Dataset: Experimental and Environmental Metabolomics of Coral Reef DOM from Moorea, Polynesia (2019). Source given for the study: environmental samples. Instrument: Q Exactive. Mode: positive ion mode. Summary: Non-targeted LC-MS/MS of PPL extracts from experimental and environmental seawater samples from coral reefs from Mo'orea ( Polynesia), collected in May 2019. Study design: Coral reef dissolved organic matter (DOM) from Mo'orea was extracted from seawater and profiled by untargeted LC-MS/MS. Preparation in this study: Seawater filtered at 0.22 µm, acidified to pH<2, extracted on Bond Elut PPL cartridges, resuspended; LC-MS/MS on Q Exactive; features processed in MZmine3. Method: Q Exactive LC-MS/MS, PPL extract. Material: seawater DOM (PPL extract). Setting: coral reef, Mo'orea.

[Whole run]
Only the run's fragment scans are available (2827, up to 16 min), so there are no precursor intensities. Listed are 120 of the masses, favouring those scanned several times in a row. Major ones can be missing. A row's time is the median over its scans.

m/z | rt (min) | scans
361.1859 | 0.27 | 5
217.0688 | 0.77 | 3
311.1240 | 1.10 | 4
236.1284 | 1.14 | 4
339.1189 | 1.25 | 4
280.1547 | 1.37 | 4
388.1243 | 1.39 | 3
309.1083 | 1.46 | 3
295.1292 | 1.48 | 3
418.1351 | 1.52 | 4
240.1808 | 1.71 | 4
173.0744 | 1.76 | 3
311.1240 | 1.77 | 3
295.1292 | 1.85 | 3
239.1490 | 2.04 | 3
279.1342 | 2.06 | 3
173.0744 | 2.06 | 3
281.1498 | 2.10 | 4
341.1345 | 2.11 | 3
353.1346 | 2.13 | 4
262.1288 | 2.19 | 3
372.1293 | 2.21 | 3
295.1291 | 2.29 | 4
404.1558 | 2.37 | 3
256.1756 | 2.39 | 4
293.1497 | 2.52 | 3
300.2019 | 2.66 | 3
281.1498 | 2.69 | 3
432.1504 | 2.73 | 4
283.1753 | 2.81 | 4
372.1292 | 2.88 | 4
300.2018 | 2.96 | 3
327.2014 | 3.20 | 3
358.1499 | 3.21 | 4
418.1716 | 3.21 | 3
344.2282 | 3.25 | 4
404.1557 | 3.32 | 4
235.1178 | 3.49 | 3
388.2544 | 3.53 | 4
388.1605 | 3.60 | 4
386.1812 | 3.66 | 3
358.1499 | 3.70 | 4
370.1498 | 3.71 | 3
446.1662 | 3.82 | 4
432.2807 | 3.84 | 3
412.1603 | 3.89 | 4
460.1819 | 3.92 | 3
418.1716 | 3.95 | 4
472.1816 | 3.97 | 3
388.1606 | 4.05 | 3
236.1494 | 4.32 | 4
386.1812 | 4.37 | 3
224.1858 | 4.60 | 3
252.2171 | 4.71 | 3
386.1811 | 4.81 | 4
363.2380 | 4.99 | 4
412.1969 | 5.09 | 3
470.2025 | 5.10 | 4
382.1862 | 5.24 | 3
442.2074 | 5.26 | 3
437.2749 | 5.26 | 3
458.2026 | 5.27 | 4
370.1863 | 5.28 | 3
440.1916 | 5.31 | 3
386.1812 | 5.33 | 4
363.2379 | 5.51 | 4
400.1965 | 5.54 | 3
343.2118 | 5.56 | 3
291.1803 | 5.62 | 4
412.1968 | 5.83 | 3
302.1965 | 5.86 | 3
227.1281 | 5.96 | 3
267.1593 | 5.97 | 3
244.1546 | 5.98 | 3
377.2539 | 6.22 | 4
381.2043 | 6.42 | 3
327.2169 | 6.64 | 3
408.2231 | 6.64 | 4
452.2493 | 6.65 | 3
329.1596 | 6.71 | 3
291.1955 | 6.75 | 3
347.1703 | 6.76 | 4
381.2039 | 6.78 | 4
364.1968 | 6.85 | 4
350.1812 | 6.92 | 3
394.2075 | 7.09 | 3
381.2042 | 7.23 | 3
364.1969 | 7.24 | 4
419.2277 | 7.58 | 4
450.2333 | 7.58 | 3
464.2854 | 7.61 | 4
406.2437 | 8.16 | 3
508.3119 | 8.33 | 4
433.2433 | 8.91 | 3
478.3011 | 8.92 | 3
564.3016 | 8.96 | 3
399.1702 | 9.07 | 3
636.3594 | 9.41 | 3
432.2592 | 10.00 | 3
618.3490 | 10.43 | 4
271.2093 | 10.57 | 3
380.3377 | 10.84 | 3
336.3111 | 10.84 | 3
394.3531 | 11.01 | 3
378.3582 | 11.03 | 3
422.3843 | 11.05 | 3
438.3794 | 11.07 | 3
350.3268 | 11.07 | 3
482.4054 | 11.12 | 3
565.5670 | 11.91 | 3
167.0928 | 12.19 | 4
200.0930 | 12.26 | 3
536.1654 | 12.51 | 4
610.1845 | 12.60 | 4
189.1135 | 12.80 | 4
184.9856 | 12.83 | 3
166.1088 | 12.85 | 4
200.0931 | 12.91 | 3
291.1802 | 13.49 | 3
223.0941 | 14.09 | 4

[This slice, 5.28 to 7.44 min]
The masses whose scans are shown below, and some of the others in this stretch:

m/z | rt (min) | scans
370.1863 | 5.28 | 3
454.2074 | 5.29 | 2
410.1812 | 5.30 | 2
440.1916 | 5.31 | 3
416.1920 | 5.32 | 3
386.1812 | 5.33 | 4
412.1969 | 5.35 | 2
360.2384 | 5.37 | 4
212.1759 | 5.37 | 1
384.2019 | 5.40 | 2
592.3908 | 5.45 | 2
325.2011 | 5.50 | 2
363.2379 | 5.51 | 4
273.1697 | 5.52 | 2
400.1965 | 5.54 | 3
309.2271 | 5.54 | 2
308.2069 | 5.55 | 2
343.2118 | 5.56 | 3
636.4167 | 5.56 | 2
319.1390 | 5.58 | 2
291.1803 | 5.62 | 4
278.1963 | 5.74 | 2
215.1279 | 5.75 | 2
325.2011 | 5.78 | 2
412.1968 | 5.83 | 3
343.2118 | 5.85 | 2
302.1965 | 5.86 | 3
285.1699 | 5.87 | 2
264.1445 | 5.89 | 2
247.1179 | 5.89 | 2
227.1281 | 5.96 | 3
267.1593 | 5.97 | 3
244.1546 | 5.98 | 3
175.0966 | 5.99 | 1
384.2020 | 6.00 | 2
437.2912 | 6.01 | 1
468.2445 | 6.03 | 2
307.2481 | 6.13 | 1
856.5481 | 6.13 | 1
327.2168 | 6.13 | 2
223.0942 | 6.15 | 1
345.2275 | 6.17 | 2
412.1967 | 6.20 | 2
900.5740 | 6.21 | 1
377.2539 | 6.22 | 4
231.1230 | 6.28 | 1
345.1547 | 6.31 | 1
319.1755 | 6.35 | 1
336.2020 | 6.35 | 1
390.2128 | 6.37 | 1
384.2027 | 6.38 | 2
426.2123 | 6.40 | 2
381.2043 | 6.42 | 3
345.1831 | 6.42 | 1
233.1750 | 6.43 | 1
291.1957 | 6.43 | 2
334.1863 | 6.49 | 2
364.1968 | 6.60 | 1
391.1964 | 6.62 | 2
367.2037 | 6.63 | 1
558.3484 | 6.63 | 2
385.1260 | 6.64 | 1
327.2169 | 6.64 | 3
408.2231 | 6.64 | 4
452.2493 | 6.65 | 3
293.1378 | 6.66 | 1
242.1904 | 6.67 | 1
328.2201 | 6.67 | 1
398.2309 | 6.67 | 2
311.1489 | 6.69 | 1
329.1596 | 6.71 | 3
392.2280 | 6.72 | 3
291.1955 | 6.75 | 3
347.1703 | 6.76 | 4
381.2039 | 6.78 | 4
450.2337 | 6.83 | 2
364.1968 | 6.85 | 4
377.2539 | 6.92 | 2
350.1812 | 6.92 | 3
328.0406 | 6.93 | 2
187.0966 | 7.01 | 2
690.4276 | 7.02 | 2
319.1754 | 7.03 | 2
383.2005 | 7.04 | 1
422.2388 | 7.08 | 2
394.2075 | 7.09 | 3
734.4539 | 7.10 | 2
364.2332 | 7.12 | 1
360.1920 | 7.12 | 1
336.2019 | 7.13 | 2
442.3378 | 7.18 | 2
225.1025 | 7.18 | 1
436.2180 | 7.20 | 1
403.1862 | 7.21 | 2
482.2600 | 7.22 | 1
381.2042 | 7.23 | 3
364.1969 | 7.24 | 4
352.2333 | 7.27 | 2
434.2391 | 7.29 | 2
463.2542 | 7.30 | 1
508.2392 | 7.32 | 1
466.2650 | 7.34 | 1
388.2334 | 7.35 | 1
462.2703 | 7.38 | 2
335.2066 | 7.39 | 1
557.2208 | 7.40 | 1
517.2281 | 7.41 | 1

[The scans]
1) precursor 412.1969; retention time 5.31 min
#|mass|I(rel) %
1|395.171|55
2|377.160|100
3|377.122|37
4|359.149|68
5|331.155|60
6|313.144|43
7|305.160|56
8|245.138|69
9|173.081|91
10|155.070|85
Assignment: Likely formula C20H26O8 ([M+NH4]+, ion C20H30NO8+). (p = 0.99).
Assigned peaks: 155.070 C8H11O3+ | 173.081 C8H13O4+ | 245.138 C12H21O5+ | 305.160 C14H25O7+ | 313.144 C19H21O4+ | 331.155 C19H23O5+ | 359.149 C20H23O6+ loss of 2 H2O + NH3 | 377.160 C20H25O7+ loss of H2O + NH3 | 395.171 C20H27O8+ loss of NH3

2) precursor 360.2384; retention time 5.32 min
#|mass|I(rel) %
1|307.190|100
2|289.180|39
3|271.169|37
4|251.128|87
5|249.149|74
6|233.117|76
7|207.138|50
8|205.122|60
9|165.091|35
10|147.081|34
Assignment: Likely formula C18H30O6 ([M+NH4]+, ion C18H34NO6+). (p = 0.92).
Assigned peaks: 147.081 C10H11O+ | 165.091 C10H13O2+ | 249.149 C15H21O3+ | 271.169 C18H23O2+ | 289.180 C18H25O3+ | 307.190 C18H27O4+ loss of 2 H2O + NH3

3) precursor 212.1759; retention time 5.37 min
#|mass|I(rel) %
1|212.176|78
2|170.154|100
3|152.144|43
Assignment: Likely formula C11H21N3O ([M+H]+, ion C11H22N3O+). (p = 0.82).
Assigned peaks: 152.144 C10H18N+ loss of CH4N2O | 170.154 C10H20NO+ loss of CH2N2 | 212.176 C11H22N3O+ precursor

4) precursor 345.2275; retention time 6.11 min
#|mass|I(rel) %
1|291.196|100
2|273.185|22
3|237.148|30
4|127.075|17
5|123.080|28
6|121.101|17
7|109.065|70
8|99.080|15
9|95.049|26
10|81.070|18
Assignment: Tentatively delta14-9-PhytoF, CCC(O)C=CC(O)C1CC(O)C(CCCCCCCC(=O)O)O1 or a related isomer (C18H32O6, [M+H]+). (p = 0.51).
Assigned peaks: 81.070 C6H9+ | 95.049 C6H7O+ | 99.080 C6H11O+ | 109.065 C7H9O+ | 121.101 C9H13+ | 123.080 C8H11O+ | 127.075 C7H11O2+ | 273.185 C18H25O2+ | 291.196 C18H27O3+ loss of 3 H2O
Candidates for C18H32O6 [M+H]+, with the chance of each: delta14-9-PhytoF, CCC(O)C=CC(O)C1CC(O)C(CCCCCCCC(=O)O)O1 (0.08) | FA 18:2+4O, CCC(O)C1CC(O)C(C=CC(O)CCCCCCCC(=O)O)O1 (0.05) | delta14-10-PhytoF, CCC(O)C=CC1OC(C(O)CCCCCCCC(=O)O)CC1O (0.04) | something else (0.83)

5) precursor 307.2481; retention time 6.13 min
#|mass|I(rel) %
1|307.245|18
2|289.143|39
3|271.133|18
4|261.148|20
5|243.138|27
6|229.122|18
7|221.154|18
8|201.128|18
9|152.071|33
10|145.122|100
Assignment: Tentative composition C16H35O5+. This scan alone may not settle the call.

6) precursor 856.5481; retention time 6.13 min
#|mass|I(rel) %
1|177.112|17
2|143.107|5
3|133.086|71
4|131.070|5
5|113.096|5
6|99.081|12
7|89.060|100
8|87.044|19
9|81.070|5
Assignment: Tentative composition C38H82NO19+. (p = 0.66). Likely class: Organooxygen compounds.
Assigned peaks: 81.070 C6H9+ | 87.044 C4H7O2+ | 89.060 C4H9O2+ | 99.081 C6H11O+ | 113.096 C7H13O+ | 131.070 C6H11O3+ | 133.086 C6H13O3+ | 143.107 C8H15O2+ | 177.112 C8H17O4+
Candidates for C38H78O19 [M+NH4]+, with the chance of each: CCC(CO)(COCCOCCOCCOCCOCCOCCOCCOCCO)COCCOCCOCCOCCOCCOCCOCCOCCO (in silico) (0.08) | OCCOCCOCCOCCOCCOCCOCCOCCOCCCCOCCOCCOCCOCCOCCOCCOCCOCCOCCO (0.04) | something else (0.88)

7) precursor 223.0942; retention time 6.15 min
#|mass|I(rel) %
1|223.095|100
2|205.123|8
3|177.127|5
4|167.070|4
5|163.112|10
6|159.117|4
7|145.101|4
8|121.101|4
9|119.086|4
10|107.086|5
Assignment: Likely formula C10H16O4 ([M+Na]+, ion C10H16NaO4+). (p = 0.76).
Assigned peaks: 107.086 C8H11+ | 119.086 C9H11+ | 121.101 C9H13+ | 167.070 C9H11O3+ | 223.095 C10H16NaO4+ precursor

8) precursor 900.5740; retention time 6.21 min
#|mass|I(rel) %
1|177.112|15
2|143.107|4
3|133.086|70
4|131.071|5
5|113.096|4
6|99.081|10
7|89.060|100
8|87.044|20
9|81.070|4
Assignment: Tentative composition C40H86NO20+. (p = 0.51).
Assigned peaks: 87.044 C4H7O2+ | 89.060 C4H9O2+ | 99.081 C6H11O+ | 131.071 C6H11O3+ | 133.086 C6H13O3+ | 177.112 C8H17O4+

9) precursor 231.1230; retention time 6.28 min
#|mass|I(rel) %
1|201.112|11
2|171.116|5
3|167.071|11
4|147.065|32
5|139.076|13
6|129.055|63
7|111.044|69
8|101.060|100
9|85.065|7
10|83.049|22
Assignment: Tentative composition C11H19O5+. (p = 0.80).
Assigned peaks: 83.049 C5H7O+ | 85.065 C5H9O+ | 101.060 C5H9O2+ | 111.044 C6H7O2+ | 139.076 C8H11O2+ loss of C3H8O3 | 147.065 C6H11O4+ loss of C5H8O | 167.071 C9H11O3+ | 201.112 C10H17O4+ loss of CH2O

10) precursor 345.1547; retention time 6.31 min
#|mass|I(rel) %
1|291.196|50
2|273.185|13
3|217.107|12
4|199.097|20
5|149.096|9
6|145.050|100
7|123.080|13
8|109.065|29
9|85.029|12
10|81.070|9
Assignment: Likely formula C16H24O8 ([M+H]+, ion C16H25O8+). (p = 0.83).
Assigned peaks: 81.070 C6H9+ | 85.029 C4H5O2+ | 109.065 C7H9O+ | 123.080 C8H11O+ | 145.050 C6H9O4+ | 149.096 C10H13O+ | 199.097 C10H15O4+ | 217.107 C10H17O5+

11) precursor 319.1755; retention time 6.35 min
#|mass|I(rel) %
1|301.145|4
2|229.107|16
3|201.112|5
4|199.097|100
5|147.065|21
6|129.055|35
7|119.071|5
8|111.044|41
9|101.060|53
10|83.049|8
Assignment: Likely formula C15H26O7 ([M+H]+, ion C15H27O7+). (p = 0.89).
Assigned peaks: 83.049 C5H7O+ | 101.060 C5H9O2+ | 111.044 C6H7O2+ | 119.071 C5H11O3+ | 147.065 C6H11O4+ | 199.097 C10H15O4+ | 201.112 C10H17O4+ | 229.107 C11H17O5+ loss of C4H10O2

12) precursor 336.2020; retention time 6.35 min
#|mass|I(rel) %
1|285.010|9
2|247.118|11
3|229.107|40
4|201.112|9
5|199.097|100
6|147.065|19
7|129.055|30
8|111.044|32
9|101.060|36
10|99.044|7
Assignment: Comes out with scan 11, and the two masses fit one molecule, C15H26O7, as [M+H]+ there and [M+NH4]+ here. So this ion is probably C15H30NO7+.

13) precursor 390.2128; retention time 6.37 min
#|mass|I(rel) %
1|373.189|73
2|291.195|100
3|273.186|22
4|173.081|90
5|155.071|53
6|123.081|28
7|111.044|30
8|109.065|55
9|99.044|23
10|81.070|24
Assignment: Likely formula C18H28O8 ([M+NH4]+, ion C18H32NO8+). (p = 0.83).
Assigned peaks: 81.070 C6H9+ | 99.044 C5H7O2+ | 109.065 C7H9O+ | 111.044 C6H7O2+ | 123.081 C8H11O+ | 155.071 C8H11O3+ | 173.081 C8H13O4+

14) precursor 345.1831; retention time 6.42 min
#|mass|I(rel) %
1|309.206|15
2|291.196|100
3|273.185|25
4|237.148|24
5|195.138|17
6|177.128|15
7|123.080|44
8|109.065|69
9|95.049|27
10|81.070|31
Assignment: Neutral losses: HCl to 309.206. Low-mass fragments fit 123.080 C8H11O+, 109.065 C7H9O+, 95.049 C6H7O+, 81.070 C6H9+.

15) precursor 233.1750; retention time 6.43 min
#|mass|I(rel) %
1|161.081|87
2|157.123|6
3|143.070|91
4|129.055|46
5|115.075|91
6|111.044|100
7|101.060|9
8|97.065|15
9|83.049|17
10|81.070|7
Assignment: Likely formula C12H24O4 ([M+H]+, ion C12H25O4+). (p = 0.70).
Assigned peaks: 81.070 C6H9+ | 83.049 C5H7O+ | 97.065 C6H9O+ | 101.060 C5H9O2+ | 111.044 C6H7O2+ | 115.075 C6H11O2+ | 157.123 C9H17O2+ loss of C3H8O2 | 161.081 C7H13O4+ loss of C5H12

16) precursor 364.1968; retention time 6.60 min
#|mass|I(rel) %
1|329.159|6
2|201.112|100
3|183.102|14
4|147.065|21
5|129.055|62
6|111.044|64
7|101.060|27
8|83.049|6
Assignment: Tentatively 6-[4-(5-carboxypentanoyloxy)butoxy]-6-oxohexanoic acid, O=C(O)CCCCC(=O)OCCCCOC(=O)CCCCC(=O)O or a related isomer (C16H26O8, [M+NH4]+). (p = 0.51). Likely class: Carboxylic acids and derivatives.
Assigned peaks: 83.049 C5H7O+ | 101.060 C5H9O2+ | 111.044 C6H7O2+ | 147.065 C6H11O4+ | 183.102 C10H15O3+ | 201.112 C10H17O4+ | 329.159 C16H25O7+ loss of H2O + NH3
Candidates for C16H26O8 [M+NH4]+, with the chance of each: 6-[4-(5-carboxypentanoyloxy)butoxy]-6-oxohexanoic acid, O=C(O)CCCCC(=O)OCCCCOC(=O)CCCCC(=O)O (0.41) | 6-[3-(5-carboxypentanoyloxy)butoxy]-6-oxohexanoic acid, CC(CCOC(=O)CCCCC(=O)O)OC(=O)CCCCC(=O)O (0.15) | something else (0.44)

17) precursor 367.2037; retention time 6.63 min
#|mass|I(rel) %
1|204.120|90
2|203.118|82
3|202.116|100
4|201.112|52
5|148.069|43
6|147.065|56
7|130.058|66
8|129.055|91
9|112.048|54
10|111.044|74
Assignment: Low-mass fragments fit 147.065 C6H11O4+, 111.044 C6H7O2+.

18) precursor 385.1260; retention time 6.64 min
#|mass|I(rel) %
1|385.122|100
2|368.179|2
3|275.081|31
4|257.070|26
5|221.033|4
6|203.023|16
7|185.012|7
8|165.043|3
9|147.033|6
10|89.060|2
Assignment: Comes out with scan 16, and the two masses fit one molecule, C16H26O8, as [M+NH4]+ there and [M+K]+ here. Without that clue: Low-mass fragments fit 89.060 C4H9O2+.

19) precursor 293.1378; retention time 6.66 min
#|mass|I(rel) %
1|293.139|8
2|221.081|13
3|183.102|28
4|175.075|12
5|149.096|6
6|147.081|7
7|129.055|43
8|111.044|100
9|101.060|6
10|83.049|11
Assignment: Tentative composition C16H21O5+. This ion alone may not settle the call. (p = 0.57).
Assigned peaks: 83.049 C5H7O+ | 101.060 C5H9O2+ | 111.044 C6H7O2+ | 147.081 C10H11O+ | 149.096 C10H13O+ | 175.075 C11H11O2+ | 183.102 C10H15O3+ | 221.081 C12H13O4+ loss of C4H8O | 293.139 C16H21O5+ precursor

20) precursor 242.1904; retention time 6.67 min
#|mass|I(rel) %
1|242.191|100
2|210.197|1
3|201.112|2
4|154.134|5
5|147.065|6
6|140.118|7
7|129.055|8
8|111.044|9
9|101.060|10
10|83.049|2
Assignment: No confident match or formula.

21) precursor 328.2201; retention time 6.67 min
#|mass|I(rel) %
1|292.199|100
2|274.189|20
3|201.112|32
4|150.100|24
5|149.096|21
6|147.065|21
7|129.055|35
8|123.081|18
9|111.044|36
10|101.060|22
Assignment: Likely formula C18H30O5 ([M+H]+, ion C18H31O5+). What was isolated is the M+1 isotope of that ion. (p = 0.76)

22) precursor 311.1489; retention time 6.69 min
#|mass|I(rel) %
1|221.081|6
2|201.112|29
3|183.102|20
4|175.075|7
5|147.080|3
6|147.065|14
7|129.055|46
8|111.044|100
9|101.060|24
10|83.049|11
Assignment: Likely formula C16H22O6 ([M+H]+, ion C16H23O6+). This scan alone may not settle the call. (p = 0.85).
Assigned peaks: 83.049 C5H7O+ | 101.060 C5H9O2+ | 111.044 C6H7O2+ | 147.065 C6H11O4+ | 175.075 C11H11O2+ | 183.102 C10H15O3+ | 201.112 C10H17O4+ | 221.081 C12H13O4+ loss of C4H10O2

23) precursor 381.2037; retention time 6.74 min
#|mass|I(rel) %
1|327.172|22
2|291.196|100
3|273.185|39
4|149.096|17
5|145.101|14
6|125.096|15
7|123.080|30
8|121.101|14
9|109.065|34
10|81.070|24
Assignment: Neutral losses: 3 H2O to 327.172. Low-mass fragments fit 149.096 C10H13O+, 145.101 C11H13+, 125.096 C8H13O+, 123.080 C8H11O+, 121.101 C9H13+, 109.065 C7H9O+, 81.070 C6H9+. Formula candidates: C22H30NaO4+ 0.14.

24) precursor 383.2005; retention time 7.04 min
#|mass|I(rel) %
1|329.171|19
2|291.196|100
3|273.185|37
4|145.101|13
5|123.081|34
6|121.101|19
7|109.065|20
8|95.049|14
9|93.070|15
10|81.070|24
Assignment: Low-mass fragments fit 145.101 C11H13+, 123.081 C8H11O+, 121.101 C9H13+, 109.065 C7H9O+, 95.049 C6H7O+, 93.070 C7H9+, 81.070 C6H9+. Formula candidates: C19H31N2O4S+ 0.20.

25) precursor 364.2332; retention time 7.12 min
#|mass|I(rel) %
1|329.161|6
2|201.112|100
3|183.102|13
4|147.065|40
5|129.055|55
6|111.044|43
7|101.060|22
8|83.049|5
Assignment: Likely formula C17H30O7 ([M+NH4]+, ion C17H34NO7+). (p = 0.98).
Assigned peaks: 83.049 C5H7O+ | 101.060 C5H9O2+ | 111.044 C6H7O2+ | 147.065 C6H11O4+ | 183.102 C10H15O3+ | 201.112 C10H17O4+

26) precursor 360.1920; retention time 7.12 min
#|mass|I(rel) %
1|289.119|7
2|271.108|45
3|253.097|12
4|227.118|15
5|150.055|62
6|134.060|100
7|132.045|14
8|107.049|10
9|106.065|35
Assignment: Tentative composition C19H26N3O4+. (p = 0.62).
Assigned peaks: 106.065 C7H8N+ | 107.049 C7H7O+ | 132.045 C8H6NO+ | 134.060 C8H8NO+ | 150.055 C8H8NO2+ | 227.118 C14H15N2O+ | 271.108 C15H15N2O3+ loss of C4H11NO | 289.119 C15H17N2O4+ loss of C4H9N
Candidates for C19H22N2O4 [M+NH4]+, with the chance of each: CC(C)(CO)OC(=O)Nc1ccc(Cc2ccc(NC=O)cc2)cc1 (in silico) (0.12) | something else (0.88)

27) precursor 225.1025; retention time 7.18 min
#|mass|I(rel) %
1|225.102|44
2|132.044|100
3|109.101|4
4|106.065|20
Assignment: Ion formula C14H13N2O+; adduct and structure open. (p = 1.00).
Assigned peaks: 106.065 C7H8N+ | 132.044 C8H6NO+ loss of C6H7N | 225.102 C14H13N2O+ precursor

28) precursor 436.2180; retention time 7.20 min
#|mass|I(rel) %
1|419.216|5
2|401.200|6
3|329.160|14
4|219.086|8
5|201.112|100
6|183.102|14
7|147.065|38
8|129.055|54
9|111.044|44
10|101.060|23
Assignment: Likely formula C19H30O10 ([M+NH4]+, ion C19H34NO10+). (p = 0.93).
Assigned peaks: 101.060 C5H9O2+ | 111.044 C6H7O2+ | 147.065 C6H11O4+ | 183.102 C10H15O3+ | 201.112 C10H17O4+ | 219.086 C9H15O6+ | 329.160 C16H25O7+

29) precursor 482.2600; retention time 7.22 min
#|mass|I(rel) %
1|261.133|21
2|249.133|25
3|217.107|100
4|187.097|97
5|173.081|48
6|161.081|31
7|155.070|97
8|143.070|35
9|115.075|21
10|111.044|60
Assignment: Likely formula C21H36O11 ([M+NH4]+, ion C21H40NO11+). (p = 0.96).
Assigned peaks: 111.044 C6H7O2+ | 115.075 C6H11O2+ | 143.070 C7H11O3+ | 155.070 C8H11O3+ | 161.081 C7H13O4+ | 173.081 C8H13O4+ | 187.097 C9H15O4+ | 217.107 C10H17O5+ | 249.133 C11H21O6+ | 261.133 C12H21O6+

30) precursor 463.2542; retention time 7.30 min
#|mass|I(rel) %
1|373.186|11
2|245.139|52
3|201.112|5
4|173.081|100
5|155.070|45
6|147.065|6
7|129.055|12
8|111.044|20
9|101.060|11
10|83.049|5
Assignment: Likely formula C22H38O10 ([M+H]+, ion C22H39O10+). (p = 0.85).
Assigned peaks: 83.049 C5H7O+ | 101.060 C5H9O2+ | 111.044 C6H7O2+ | 147.065 C6H11O4+ | 155.070 C8H11O3+ | 173.081 C8H13O4+ | 201.112 C10H17O4+ | 245.139 C12H21O5+ | 373.186 C18H29O8+ loss of C4H10O2

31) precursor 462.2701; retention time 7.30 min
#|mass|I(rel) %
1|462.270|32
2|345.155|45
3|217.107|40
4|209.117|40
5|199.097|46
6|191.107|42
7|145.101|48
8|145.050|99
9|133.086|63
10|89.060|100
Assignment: Likely formula C22H36O9 ([M+NH4]+, ion C22H40NO9+). (p = 0.93).
Assigned peaks: 89.060 C4H9O2+ | 133.086 C6H13O3+ | 145.050 C6H9O4+ | 145.101 C11H13+ | 191.107 C12H15O2+ | 199.097 C10H15O4+ | 209.117 C12H17O3+ | 217.107 C10H17O5+ | 345.155 C16H25O8+ | 462.270 C22H40NO9+ precursor

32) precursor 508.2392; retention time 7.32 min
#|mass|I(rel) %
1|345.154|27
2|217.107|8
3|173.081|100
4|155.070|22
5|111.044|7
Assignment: Likely formula C22H34O12 ([M+NH4]+, ion C22H38NO12+). (p = 0.89). Likely class: Carboxylic acids and derivatives.
Assigned peaks: 111.044 C6H7O2+ | 155.070 C8H11O3+ | 173.081 C8H13O4+ | 217.107 C10H17O5+ | 345.154 C16H25O8+
Candidates for C22H34O12 [M+NH4]+, with the chance of each: O=C(O)CCCCC(=O)OCCOC(=O)CCCCC(=O)OCCOC(=O)CCCCC(=O)O (in silico) (0.19) | bis[2-[2-(4-oxobutanoyloxy)ethoxy]ethyl] hexanedioate, O=CCCC(=O)OCCOCCOC(=O)CCCCC(=O)OCCOCCOC(=O)CCC=O (0.03) | something else (0.78)

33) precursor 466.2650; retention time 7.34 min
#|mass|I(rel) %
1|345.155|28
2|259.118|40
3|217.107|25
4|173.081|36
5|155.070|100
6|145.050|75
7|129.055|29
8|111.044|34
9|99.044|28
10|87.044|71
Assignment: Likely formula C21H36O10 ([M+NH4]+, ion C21H40NO10+). (p = 0.96). Likely class: Carboxylic acids and derivatives.
Assigned peaks: 87.044 C4H7O2+ | 99.044 C5H7O2+ | 111.044 C6H7O2+ | 145.050 C6H9O4+ | 155.070 C8H11O3+ | 173.081 C8H13O4+ | 217.107 C10H17O5+ | 259.118 C12H19O6+

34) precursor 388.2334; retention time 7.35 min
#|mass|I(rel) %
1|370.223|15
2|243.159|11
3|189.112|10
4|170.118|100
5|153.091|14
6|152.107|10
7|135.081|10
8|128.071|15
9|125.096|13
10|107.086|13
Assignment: Likely formula C19H33NO7 ([M+H]+, ion C19H34NO7+). (p = 0.99).
Assigned peaks: 107.086 C8H11+ | 125.096 C8H13O+ | 128.071 C6H10NO2+ | 135.081 C9H11O+ | 152.107 C9H14NO+ | 153.091 C9H13O2+ | 170.118 C9H16NO2+ | 189.112 C9H17O4+ | 243.159 C13H23O4+ | 370.223 C19H32NO6+ loss of H2O

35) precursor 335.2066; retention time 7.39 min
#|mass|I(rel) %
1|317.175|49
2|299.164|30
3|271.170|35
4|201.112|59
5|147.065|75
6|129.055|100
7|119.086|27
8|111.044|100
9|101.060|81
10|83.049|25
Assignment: Likely formula C16H30O7 ([M+H]+, ion C16H31O7+). (p = 0.93).
Assigned peaks: 83.049 C5H7O+ | 101.060 C5H9O2+ | 111.044 C6H7O2+ | 119.086 C9H11+ | 147.065 C6H11O4+ | 201.112 C10H17O4+

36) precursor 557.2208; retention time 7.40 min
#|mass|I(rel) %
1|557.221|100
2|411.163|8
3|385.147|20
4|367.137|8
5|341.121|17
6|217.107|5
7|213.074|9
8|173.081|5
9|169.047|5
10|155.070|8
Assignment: Likely formula C24H38O13 ([M+Na]+, ion C24H38NaO13+). (p = 0.99). Likely class: Carboxylic acids and derivatives.
Assigned peaks: 155.070 C8H11O3+ | 169.047 C6H10NaO4+ | 173.081 C8H13O4+ | 213.074 C8H14NaO5+ | 217.107 C10H17O5+ | 341.121 C14H22NaO8+ | 367.137 C16H24NaO8+ | 385.147 C16H26NaO9+ | 411.163 C18H28NaO9+ | 557.221 C24H38NaO13+ precursor
Candidates for C24H38O13 [M+Na]+, with the chance of each: O=C(O)CCCCC(=O)OCCOC(=O)CCCCC(=O)OCCOC(=O)CCCCC(=O)OCCO (in silico) (0.17) | something else (0.83)

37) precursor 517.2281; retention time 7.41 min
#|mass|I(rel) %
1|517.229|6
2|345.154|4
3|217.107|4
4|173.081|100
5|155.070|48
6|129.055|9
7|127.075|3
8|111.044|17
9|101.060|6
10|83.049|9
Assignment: Appears at about the same time as scan 36, and the two masses fit one molecule, C24H38O13, as [M+Na]+ there and [M+H-H2O]+ here. The ion is then C24H37O12+.
Assigned peaks: 83.049 C5H7O+ | 101.060 C5H9O2+ | 111.044 C6H7O2+ | 155.070 C8H11O3+ | 173.081 C8H13O4+ | 345.154 C16H25O8+ | 517.229 C24H37O12+ precursor

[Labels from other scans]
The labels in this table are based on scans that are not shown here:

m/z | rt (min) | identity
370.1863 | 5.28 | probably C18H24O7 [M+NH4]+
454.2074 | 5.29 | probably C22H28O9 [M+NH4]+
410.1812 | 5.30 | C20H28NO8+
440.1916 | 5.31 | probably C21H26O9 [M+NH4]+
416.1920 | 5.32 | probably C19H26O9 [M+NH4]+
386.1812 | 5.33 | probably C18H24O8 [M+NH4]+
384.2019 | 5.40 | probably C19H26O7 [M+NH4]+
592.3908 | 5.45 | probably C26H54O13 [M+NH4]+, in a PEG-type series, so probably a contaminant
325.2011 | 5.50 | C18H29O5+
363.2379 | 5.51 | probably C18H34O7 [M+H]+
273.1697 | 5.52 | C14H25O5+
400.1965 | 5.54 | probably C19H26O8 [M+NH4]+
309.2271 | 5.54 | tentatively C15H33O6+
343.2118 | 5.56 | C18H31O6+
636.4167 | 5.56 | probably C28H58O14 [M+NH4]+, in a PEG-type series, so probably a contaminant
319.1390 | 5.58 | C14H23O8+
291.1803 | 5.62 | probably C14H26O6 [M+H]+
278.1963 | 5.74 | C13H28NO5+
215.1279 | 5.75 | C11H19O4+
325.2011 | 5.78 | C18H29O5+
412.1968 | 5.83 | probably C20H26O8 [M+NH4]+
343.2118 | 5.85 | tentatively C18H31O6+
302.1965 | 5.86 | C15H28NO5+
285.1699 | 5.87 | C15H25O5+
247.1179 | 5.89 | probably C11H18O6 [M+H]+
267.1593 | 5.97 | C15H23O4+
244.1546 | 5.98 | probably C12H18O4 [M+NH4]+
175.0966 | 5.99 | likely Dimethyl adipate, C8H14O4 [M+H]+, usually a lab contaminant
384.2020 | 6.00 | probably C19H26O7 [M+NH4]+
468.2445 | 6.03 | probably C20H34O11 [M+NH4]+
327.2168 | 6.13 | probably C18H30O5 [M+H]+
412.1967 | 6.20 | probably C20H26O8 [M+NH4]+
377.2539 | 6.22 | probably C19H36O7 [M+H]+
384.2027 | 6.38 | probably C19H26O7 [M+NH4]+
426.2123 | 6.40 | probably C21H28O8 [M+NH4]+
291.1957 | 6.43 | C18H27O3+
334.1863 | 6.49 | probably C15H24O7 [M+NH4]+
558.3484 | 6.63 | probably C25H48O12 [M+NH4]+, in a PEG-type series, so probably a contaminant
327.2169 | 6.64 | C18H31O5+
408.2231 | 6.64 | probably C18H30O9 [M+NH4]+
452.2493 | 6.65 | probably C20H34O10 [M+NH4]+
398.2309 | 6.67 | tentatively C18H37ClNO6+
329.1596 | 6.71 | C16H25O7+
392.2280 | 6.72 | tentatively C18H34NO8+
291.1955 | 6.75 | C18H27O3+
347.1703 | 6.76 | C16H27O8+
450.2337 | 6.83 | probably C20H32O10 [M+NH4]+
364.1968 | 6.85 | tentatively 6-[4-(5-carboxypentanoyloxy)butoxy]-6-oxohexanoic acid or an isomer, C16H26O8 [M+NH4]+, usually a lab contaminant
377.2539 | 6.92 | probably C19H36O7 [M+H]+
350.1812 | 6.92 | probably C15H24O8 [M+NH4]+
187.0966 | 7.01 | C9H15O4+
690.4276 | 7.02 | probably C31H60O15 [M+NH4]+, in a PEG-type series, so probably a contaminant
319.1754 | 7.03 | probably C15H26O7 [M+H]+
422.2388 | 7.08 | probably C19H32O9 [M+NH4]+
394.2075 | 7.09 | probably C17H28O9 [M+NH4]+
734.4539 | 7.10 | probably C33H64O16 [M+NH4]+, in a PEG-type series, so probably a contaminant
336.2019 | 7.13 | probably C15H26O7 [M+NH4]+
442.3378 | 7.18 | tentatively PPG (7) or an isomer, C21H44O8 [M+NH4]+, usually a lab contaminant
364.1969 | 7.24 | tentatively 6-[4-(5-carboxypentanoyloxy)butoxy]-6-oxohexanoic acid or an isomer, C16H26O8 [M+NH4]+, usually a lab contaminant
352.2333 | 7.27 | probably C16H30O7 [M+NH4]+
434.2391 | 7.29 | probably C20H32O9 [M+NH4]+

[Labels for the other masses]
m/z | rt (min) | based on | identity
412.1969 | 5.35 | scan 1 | probably C20H26O8 [M+NH4]+
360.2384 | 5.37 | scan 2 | probably C18H30O6 [M+NH4]+
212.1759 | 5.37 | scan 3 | probably C11H21N3O [M+H]+
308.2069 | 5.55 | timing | probably [M+NH4]+ of the molecule that gives 291.1803 (C14H26O6)
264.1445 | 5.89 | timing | probably [M+NH4]+ of the molecule that gives 247.1179 (C11H18O6)
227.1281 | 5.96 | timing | probably [M+H]+ of the molecule that gives 244.1546 (C12H18O4)
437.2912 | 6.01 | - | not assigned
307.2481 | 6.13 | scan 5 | tentatively C16H35O5+
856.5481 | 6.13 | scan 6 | tentatively C38H82NO19+, in a PEG-type series, so probably a contaminant
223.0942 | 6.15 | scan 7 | probably C10H16O4 [M+Na]+
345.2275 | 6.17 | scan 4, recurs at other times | tentatively delta14-9-PhytoF or an isomer, C18H32O6 [M+H]+ (perhaps background, or a peak's tail)
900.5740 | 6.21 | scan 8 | tentatively C40H86NO20+, in a PEG-type series, so probably a contaminant
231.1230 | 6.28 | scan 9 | tentatively C11H19O5+
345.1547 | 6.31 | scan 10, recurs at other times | probably C16H24O8 [M+H]+ (perhaps background, or a peak's tail)
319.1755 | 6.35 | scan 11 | probably C15H26O7 [M+H]+
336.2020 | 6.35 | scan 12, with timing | probably [M+NH4]+ of the molecule that gives 319.1755 (C15H26O7)
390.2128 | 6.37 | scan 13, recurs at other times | probably C18H28O8 [M+NH4]+ (perhaps background, or a peak's tail)
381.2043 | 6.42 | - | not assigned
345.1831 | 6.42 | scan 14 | not assigned
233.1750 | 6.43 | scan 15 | probably C12H24O4 [M+H]+
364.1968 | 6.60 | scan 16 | tentatively 6-[4-(5-carboxypentanoyloxy)butoxy]-6-oxohexanoic acid or an isomer, C16H26O8 [M+NH4]+, usually a lab contaminant
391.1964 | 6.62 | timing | probably [M+H]+ of the molecule that gives 408.2231 (C18H30O9)
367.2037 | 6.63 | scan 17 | not assigned
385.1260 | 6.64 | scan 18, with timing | probably [M+K]+ of the molecule that gives 364.1968 (C16H26O8), usually a lab contaminant
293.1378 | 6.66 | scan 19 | tentatively C16H21O5+
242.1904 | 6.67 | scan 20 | not assigned
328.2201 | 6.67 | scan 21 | perhaps an isotope peak of C18H31O5+
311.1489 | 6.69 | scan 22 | probably C16H22O6 [M+H]+
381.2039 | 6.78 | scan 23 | not assigned
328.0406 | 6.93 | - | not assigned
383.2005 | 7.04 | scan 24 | not assigned
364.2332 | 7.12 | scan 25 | probably C17H30O7 [M+NH4]+
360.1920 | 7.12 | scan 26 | tentatively C19H26N3O4+
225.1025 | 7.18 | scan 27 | C14H13N2O+
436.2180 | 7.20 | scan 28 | probably C19H30O10 [M+NH4]+
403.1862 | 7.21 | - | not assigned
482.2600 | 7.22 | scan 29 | probably C21H36O11 [M+NH4]+
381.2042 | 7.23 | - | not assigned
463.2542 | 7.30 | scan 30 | probably C22H38O10 [M+H]+
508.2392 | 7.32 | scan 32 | probably C22H34O12 [M+NH4]+
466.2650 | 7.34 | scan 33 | probably C21H36O10 [M+NH4]+
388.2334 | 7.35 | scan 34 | probably C19H33NO7 [M+H]+
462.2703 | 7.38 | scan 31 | probably C22H36O9 [M+NH4]+
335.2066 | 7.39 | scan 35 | probably C16H30O7 [M+H]+
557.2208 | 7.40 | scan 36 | probably C24H38O13 [M+Na]+
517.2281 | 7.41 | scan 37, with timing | probably [M+H-H2O]+ of the molecule that gives 557.2208 (C24H38O13)

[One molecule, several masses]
- At 5.62 min, 2 masses probably come from one molecule, C14H26O6: 291.1803 [M+H]+ and 308.2069 [M+NH4]+.
- At 5.89 min, 2 masses probably come from one molecule, C11H18O6: 247.1179 [M+H]+ and 264.1445 [M+NH4]+.
- At 5.98 min, 2 masses probably come from one molecule, C12H18O4: 244.1546 [M+NH4]+ and 227.1281 [M+H]+.
- At 6.35 min, 2 masses probably come from one molecule, C15H26O7: 319.1755 [M+H]+ and 336.2020 [M+NH4]+.
- At 6.60 min, 2 masses probably come from one molecule, tentatively 6-[4-(5-carboxypentanoyloxy)butoxy]-6-oxohexanoic acid or an isomer (C16H26O8), usually a lab contaminant: 364.1968 [M+NH4]+ and 385.1260 [M+K]+.
- At 6.64 min, 2 masses probably come from one molecule, C18H30O9: 408.2231 [M+NH4]+ and 391.1964 [M+H]+.
- At 7.40 min, 2 masses probably come from one molecule, C24H38O13: 557.2208 [M+Na]+ and 517.2281 [M+H-H2O]+.